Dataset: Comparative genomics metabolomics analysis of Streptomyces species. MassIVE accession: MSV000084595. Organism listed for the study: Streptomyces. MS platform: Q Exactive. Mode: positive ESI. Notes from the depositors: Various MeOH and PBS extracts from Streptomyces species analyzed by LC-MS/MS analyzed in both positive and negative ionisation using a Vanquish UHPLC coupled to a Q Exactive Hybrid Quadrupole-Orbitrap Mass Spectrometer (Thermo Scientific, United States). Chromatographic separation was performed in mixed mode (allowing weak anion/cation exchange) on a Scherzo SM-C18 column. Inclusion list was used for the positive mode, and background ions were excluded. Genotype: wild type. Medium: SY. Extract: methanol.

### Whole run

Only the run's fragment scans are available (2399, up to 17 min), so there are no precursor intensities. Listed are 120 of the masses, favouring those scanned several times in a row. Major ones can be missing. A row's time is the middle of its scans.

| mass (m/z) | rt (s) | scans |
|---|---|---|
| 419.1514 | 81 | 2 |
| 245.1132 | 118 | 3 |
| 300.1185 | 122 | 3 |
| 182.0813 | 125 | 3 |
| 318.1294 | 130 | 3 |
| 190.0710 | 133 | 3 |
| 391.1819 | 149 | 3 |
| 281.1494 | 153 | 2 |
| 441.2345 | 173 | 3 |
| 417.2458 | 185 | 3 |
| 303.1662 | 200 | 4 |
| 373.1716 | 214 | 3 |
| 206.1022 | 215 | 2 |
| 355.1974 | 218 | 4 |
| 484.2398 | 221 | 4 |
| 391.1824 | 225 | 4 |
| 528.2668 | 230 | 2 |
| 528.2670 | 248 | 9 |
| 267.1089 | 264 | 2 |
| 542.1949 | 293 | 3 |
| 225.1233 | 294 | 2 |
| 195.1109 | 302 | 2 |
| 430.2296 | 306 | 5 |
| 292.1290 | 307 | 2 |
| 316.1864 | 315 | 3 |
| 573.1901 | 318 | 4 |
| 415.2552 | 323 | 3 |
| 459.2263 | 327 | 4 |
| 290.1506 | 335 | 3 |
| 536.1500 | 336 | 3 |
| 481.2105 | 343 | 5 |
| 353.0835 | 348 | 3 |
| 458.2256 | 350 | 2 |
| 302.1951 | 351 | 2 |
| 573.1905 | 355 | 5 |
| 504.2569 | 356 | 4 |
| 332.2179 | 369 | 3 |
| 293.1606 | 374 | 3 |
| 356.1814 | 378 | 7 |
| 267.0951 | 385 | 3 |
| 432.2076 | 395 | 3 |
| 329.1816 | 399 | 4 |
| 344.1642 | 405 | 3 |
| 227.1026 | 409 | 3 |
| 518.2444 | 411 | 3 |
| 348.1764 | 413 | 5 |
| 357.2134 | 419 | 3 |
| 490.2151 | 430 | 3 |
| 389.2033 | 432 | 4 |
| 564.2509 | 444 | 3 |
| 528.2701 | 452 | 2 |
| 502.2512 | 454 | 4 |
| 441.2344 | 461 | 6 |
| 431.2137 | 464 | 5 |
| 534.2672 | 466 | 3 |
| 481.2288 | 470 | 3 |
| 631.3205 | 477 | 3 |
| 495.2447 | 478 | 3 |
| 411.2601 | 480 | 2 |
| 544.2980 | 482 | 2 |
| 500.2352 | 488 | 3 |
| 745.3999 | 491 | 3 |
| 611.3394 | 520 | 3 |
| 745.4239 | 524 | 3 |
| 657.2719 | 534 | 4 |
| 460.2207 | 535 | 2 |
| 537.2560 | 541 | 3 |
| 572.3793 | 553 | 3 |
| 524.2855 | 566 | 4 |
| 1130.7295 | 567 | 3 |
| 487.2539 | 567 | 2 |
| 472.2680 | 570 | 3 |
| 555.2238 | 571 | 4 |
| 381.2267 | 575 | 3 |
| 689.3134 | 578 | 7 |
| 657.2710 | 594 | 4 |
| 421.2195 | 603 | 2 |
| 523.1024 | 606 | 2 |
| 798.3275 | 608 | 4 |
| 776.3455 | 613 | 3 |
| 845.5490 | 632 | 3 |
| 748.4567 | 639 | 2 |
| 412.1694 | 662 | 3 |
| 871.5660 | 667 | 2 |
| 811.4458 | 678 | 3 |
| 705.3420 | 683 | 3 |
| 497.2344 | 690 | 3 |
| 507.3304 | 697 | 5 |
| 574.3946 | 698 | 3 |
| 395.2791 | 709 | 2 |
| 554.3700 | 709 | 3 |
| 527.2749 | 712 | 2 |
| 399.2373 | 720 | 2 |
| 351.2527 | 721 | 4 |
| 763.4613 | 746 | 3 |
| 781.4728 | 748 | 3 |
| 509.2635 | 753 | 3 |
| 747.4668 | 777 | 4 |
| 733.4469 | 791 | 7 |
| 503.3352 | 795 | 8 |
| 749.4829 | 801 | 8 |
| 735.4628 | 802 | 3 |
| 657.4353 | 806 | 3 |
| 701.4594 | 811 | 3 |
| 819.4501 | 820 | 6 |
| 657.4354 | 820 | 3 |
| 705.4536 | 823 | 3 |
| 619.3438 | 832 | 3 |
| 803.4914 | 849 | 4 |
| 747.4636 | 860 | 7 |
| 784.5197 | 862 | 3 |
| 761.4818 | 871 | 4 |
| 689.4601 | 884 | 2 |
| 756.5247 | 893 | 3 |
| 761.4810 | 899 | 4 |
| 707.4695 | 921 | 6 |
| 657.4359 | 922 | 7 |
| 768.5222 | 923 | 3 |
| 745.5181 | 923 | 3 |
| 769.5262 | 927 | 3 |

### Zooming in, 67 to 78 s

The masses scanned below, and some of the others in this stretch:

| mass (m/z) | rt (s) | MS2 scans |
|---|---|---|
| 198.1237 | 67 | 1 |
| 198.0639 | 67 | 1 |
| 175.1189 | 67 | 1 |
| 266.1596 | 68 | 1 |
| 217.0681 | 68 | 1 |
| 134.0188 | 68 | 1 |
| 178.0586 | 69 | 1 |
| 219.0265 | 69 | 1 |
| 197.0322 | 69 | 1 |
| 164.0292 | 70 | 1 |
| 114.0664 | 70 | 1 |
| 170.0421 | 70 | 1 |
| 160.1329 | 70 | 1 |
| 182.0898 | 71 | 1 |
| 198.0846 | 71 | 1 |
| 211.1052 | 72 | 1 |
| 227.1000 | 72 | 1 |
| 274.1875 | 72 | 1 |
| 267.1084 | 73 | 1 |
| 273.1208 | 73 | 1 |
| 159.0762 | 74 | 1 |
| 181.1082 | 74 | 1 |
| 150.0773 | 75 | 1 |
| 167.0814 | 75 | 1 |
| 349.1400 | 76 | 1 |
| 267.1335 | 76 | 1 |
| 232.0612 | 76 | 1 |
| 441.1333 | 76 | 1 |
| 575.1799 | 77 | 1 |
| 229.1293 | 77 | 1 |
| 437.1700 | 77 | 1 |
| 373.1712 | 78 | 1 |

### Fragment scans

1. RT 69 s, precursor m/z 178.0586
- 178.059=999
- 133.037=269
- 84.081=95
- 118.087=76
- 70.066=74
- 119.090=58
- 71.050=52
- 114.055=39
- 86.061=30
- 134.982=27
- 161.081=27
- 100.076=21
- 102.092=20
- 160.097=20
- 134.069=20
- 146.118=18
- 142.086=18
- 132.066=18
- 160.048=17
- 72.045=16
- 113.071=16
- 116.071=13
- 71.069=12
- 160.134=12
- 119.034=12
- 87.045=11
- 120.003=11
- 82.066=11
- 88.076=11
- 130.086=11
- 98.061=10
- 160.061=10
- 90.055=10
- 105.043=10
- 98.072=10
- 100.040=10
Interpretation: C6H9N3NaO2+; most likely C6H9N3O2 as [M+Na]+. No structure assigned. Class: Carboxylic acids and derivatives.
Assigned peaks: 70.066: C4H8N+ | 71.050: C4H7O+ | 72.045: C3H6NO+ | 82.066: C5H8N+ (loss of CHN2NaO2) | 86.061: C4H8NO+ (loss of C2HN2NaO) | 87.045: C4H7O2+ (loss of C2H2N3Na) | 113.071: C5H9N2O+ (loss of CNNaO) | 114.055: C5H8NO2+ (loss of CHN2Na) | 133.037: C5H6N2NaO+ (loss of CH3NO) | 134.069: C5H9N3Na+ (loss of CO2) | 160.048: C6H7N3NaO+ (loss of H2O) | 178.059: precursor
Chance of each structure for C6H9N3O2 [M+Na]+: 25% histidine, NC(Cc1c[nH]cn1)C(=O)O | 3% 3-(1-Pyrazolyl)-alanine, NC(Cn1cccn1)C(=O)O | 72% none of these

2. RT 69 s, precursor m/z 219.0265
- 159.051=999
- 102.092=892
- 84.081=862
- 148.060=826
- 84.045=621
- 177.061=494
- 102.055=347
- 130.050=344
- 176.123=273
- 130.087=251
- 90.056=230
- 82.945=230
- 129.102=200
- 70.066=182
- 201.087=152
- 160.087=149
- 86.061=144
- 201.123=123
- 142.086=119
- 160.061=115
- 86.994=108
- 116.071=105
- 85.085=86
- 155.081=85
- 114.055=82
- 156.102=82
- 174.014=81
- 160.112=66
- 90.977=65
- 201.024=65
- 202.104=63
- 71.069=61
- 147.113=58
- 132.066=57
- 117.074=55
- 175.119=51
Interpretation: Fragments with one fitting formula: 130.050 C5H8NO3+, 114.055 C5H8NO2+, 102.055 C4H8NO2+, 90.056 C3H8NO2+, 86.061 C4H8NO+, 84.045 C4H6NO+. Formula: undetermined. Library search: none.

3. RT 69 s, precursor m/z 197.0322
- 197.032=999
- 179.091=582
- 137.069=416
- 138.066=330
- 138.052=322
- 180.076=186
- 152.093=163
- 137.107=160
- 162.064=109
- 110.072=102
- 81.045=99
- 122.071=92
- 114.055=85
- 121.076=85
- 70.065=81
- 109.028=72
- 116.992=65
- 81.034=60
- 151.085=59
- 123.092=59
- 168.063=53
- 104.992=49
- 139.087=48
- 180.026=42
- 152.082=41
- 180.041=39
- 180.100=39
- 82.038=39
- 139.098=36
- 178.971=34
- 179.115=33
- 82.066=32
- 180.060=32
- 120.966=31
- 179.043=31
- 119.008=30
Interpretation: Fragments with one fitting formula: 114.055 C5H8NO2+, 81.034 C5H5O+. Formula: undetermined. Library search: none.

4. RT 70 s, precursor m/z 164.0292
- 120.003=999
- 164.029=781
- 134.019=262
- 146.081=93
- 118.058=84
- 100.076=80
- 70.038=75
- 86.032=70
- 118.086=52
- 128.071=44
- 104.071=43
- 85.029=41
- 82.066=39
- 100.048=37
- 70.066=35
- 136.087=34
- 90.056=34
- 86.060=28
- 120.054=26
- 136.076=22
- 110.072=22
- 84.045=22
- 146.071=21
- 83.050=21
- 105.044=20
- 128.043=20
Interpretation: Mass differences fit CH2O to 134.019. Formula: undetermined. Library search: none.

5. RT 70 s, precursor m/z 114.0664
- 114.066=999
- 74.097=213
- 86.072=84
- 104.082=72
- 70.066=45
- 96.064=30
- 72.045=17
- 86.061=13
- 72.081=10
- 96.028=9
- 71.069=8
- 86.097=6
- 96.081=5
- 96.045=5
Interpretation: Composition C4H8N3O+; not identified further.

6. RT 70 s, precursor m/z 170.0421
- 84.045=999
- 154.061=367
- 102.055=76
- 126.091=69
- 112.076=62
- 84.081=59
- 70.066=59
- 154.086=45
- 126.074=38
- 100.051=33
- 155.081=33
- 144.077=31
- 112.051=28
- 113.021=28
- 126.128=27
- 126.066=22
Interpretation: [M+Na]+ of C5H9NO4, probably glutamic acid, NC(CCC(=O)O)C(=O)O. Class: Carboxylic acids and derivatives. This ion alone may not settle the call.
Assigned peaks: 84.045: C4H6NO+ (loss of CH3NaO3) | 102.055: C4H8NO2+ (loss of CHNaO2)

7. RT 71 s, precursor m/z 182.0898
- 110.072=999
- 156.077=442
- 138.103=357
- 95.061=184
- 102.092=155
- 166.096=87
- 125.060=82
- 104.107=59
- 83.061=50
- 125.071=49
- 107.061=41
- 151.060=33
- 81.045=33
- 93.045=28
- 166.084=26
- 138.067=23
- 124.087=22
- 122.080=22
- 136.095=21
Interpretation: Fragments with one fitting formula: 110.072 C5H8N3+, 102.092 C5H12NO+. Formula: undetermined. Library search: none.

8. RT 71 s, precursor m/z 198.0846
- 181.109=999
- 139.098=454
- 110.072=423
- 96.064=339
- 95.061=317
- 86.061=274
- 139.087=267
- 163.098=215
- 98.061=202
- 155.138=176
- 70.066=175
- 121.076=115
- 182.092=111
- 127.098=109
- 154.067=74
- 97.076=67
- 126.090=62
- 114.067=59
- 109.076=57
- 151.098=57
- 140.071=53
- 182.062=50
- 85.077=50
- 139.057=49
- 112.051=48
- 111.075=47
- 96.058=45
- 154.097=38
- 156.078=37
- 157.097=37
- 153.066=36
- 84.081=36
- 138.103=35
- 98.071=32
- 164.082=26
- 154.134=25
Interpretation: Best ion formula, uncertain: C6H13N3NaO3+. This ion alone may not settle the call. Much of the strong signal is not assigned to this ion.

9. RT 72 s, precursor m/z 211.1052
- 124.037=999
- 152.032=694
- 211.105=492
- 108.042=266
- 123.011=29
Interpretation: C8H16N2NaO3+; most likely C8H16N2O3 as [M+Na]+. No structure assigned. Class: Carboxylic acids and derivatives.
Assigned peaks: 108.042: C4H7NNaO+ | 124.037: C4H7NNaO2+ (loss of C4H9NO) | 152.032: C5H7NNaO3+ (loss of C3H9N) | 211.105: precursor
Chance of each structure for C8H16N2O3 [M+Na]+: 25% DIBOA tetrahexose, C[N+](C)(C)C(CCC(N)=O)C(=O)[O-] | 75% none of these

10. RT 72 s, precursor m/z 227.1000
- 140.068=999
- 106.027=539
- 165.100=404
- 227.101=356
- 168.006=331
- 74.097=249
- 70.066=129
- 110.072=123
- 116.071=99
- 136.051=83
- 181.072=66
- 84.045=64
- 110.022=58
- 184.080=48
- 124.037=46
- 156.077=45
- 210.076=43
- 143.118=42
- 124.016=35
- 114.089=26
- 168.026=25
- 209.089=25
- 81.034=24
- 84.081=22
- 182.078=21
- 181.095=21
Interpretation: Best ion formula, uncertain: C8H16N2NaO4+.
Assigned peaks: 70.066: C4H8N+ | 74.097: C4H12N+ | 84.045: C4H6NO+ | 106.027: C4H5NNaO+ | 110.022: C3H5NNaO2+ | 116.071: C5H10NO2+ | 124.037: C4H7NNaO2+ | 140.068: C5H11NNaO2+ (loss of C3H5NO2) | 143.118: C7H15N2O+ (loss of CHNaO3) | 165.100: C7H14N2NaO+ (loss of CH2O3) | 227.101: precursor

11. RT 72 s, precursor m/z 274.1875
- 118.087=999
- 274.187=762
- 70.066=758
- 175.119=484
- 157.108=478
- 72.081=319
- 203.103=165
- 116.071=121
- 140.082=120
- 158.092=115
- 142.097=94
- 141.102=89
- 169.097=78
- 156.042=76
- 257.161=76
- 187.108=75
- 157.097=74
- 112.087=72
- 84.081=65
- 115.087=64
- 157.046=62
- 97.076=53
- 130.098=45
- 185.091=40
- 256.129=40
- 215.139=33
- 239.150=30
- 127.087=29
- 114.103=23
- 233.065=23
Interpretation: C11H24N5O3+; most likely C11H23N5O3 as [M+H]+. No structure assigned. Class: Carboxylic acids and derivatives.
Assigned peaks: 70.066: C4H8N+ | 72.081: C4H10N+ | 84.081: C5H10N+ | 97.076: C5H9N2+ | 112.087: C5H10N3+ | 115.087: C5H11N2O+ | 116.071: C5H10NO2+ | 118.087: C5H12NO2+ | 130.098: C5H12N3O+ | 140.082: C6H10N3O+ | 141.102: C7H13N2O+ | 142.097: C6H12N3O+ | 157.097: C7H13N2O2+ | 157.108: C6H13N4O+ | 158.092: C6H12N3O2+ | 169.097: C8H13N2O2+ | 175.119: C6H15N4O2+ (loss of C5H9NO) | 187.108: C8H15N2O3+ (loss of C3H9N3) | 257.161: C11H21N4O3+ (loss of NH3) | 274.187: precursor
Chance of each structure for C11H23N5O3 [M+H]+: 14% Arg-Val, CC(C)C(NC(=O)C(N)CCCNC(=N)N)C(=O)O | 86% none of these

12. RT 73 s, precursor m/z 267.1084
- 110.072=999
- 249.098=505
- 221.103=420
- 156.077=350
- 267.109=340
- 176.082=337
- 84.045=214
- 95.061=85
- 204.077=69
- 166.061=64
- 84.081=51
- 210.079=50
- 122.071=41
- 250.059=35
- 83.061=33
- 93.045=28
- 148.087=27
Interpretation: Tentatively O=C1CCC(C(=O)NC(Cc2cnc[nH]2)C(=O)O)N1 or a related isomer (C11H14N4O4, [M+H]+). Class: Carboxylic acids and derivatives.
Assigned peaks: 84.045: C4H6NO+ | 84.081: C5H10N+ | 95.061: C5H7N2+ | 110.072: C5H8N3+ | 122.071: C6H8N3+ | 156.077: C6H10N3O2+ | 166.061: C7H8N3O2+ | 176.082: C9H10N3O+ (loss of C2H5NO3) | 204.077: C10H10N3O2+ (loss of CH5NO2) | 221.103: C10H13N4O2+ (loss of CH2O2) | 249.098: C11H13N4O3+ (loss of H2O) | 267.109: precursor

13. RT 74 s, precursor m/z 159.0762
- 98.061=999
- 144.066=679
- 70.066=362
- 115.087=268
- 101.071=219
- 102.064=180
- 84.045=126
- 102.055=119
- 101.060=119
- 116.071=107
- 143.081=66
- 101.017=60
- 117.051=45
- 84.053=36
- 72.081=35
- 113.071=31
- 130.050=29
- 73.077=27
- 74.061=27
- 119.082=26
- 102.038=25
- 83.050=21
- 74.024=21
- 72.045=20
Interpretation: Composition C6H11N2O3+; not identified further.
Assigned peaks: 70.066: C4H8N+ (loss of C2H3NO3) | 84.045: C4H6NO+ (loss of C2H5NO2) | 98.061: C5H8NO+ (loss of CH3NO2) | 101.060: C5H9O2+ (loss of CH2N2O) | 101.071: C4H9N2O+ (loss of C2H2O2) | 102.055: C4H8NO2+ (loss of C2H3NO) | 115.087: C5H11N2O+ (loss of CO2) | 116.071: C5H10NO2+ (loss of HNCO)

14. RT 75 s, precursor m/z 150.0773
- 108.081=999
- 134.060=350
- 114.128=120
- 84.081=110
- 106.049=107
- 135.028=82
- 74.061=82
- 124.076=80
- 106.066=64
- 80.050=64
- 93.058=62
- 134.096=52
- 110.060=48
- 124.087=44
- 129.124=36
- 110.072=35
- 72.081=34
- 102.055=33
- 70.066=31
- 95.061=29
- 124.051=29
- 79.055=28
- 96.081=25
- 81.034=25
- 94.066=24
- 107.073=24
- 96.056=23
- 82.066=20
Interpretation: Best ion formula, uncertain: C6H8N5+. Much of the strong signal is not assigned to this ion.

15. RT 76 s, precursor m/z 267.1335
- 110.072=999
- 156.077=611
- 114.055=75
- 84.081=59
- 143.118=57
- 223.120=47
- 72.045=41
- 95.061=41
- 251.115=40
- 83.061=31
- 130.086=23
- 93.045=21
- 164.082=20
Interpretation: Fragments with one fitting formula: 143.118 C7H15N2O+, 114.055 C5H8NO2+, 110.072 C5H8N3+, 84.081 C5H10N+. Formula: undetermined. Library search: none.

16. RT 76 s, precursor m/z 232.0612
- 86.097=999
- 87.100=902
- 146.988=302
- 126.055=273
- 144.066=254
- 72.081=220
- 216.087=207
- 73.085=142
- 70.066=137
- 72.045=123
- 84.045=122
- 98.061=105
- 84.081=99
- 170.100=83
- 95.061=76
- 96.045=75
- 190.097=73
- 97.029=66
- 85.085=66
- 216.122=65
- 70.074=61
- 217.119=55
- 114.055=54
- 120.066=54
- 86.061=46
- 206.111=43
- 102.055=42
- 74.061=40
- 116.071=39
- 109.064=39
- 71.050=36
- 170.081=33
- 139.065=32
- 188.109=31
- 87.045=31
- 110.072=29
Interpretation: [M+Na]+ of C7H15NO4S, probably 3[N-Morpholino]propane sulfonic acid, O=S(=O)(O)CCCN1CCOCC1. This scan alone may not settle the call.
Assigned peaks: 70.066: C4H8N+ | 72.045: C3H6NO+ | 72.081: C4H10N+ | 84.045: C4H6NO+ | 84.081: C5H10N+ | 86.061: C4H8NO+ from *N1CCOCC1 | 86.097: C5H12N+ | 96.045: C5H6NO+ | 97.029: C5H5O2+ | 98.061: C5H8NO+ | 102.055: C4H8NO2+ | 114.055: C5H8NO2+ | 120.066: C4H10NO3+ | 126.055: C6H8NO2+ | 144.066: C6H10NO3+
Chance of each structure for C7H15NO4S [M+Na]+: 78% 3[N-Morpholino]propane sulfonic acid, O=S(=O)(O)CCCN1CCOCC1 | 22% none of these

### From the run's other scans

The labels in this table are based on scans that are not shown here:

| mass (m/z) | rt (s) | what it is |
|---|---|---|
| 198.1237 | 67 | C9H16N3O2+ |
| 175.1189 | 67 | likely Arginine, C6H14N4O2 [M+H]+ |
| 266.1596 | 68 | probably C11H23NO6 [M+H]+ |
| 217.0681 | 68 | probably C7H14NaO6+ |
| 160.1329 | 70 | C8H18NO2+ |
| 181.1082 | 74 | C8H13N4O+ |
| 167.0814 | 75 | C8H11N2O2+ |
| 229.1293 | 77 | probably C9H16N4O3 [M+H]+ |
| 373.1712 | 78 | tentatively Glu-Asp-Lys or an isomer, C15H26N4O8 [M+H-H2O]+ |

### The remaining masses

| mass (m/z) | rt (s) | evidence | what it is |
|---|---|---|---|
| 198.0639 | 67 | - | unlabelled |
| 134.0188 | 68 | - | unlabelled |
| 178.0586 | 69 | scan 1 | probably C6H9N3O2 [M+Na]+ |
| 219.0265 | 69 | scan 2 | unlabelled |
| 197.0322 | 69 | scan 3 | unlabelled |
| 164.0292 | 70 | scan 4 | unlabelled |
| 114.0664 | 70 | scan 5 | probably C4H8N3O+ |
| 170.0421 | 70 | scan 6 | likely glutamic acid, C5H9NO4 [M+Na]+ |
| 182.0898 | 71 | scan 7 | unlabelled |
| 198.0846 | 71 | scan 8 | tentatively C6H13N3NaO3+ (the spectrum may be mixed) |
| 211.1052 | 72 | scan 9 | probably C8H16N2O3 [M+Na]+ |
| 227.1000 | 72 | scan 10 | tentatively C8H16N2NaO4+ |
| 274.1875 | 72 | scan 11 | probably C11H23N5O3 [M+H]+ |
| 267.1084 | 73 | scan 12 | tentatively O=C1CCC(C(=O)NC(Cc2cnc[nH]2)C(=O)O)N1 or an isomer, C11H14N4O4 [M+H]+ |
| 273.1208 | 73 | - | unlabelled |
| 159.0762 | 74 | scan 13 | C6H11N2O3+ |
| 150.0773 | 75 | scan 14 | tentatively C6H8N5+ (the spectrum may be mixed) |
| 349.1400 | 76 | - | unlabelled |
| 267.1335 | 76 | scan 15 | unlabelled |
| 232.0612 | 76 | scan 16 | likely 3[N-Morpholino]propane sulfonic acid, C7H15NO4S [M+Na]+, usually a lab contaminant |
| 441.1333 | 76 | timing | probably [2M+Na]+ of the molecule that gives 232.0612 (likely 3[N-Morpholino]propane sulfonic acid), usually a lab contaminant |
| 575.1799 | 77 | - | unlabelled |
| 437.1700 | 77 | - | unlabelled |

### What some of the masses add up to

- At 76 s, 2 masses probably come from one molecule, likely 3[N-Morpholino]propane sulfonic acid (C7H15NO4S), usually a lab contaminant: 232.0612 [M+Na]+ and 441.1333 [2M+Na]+.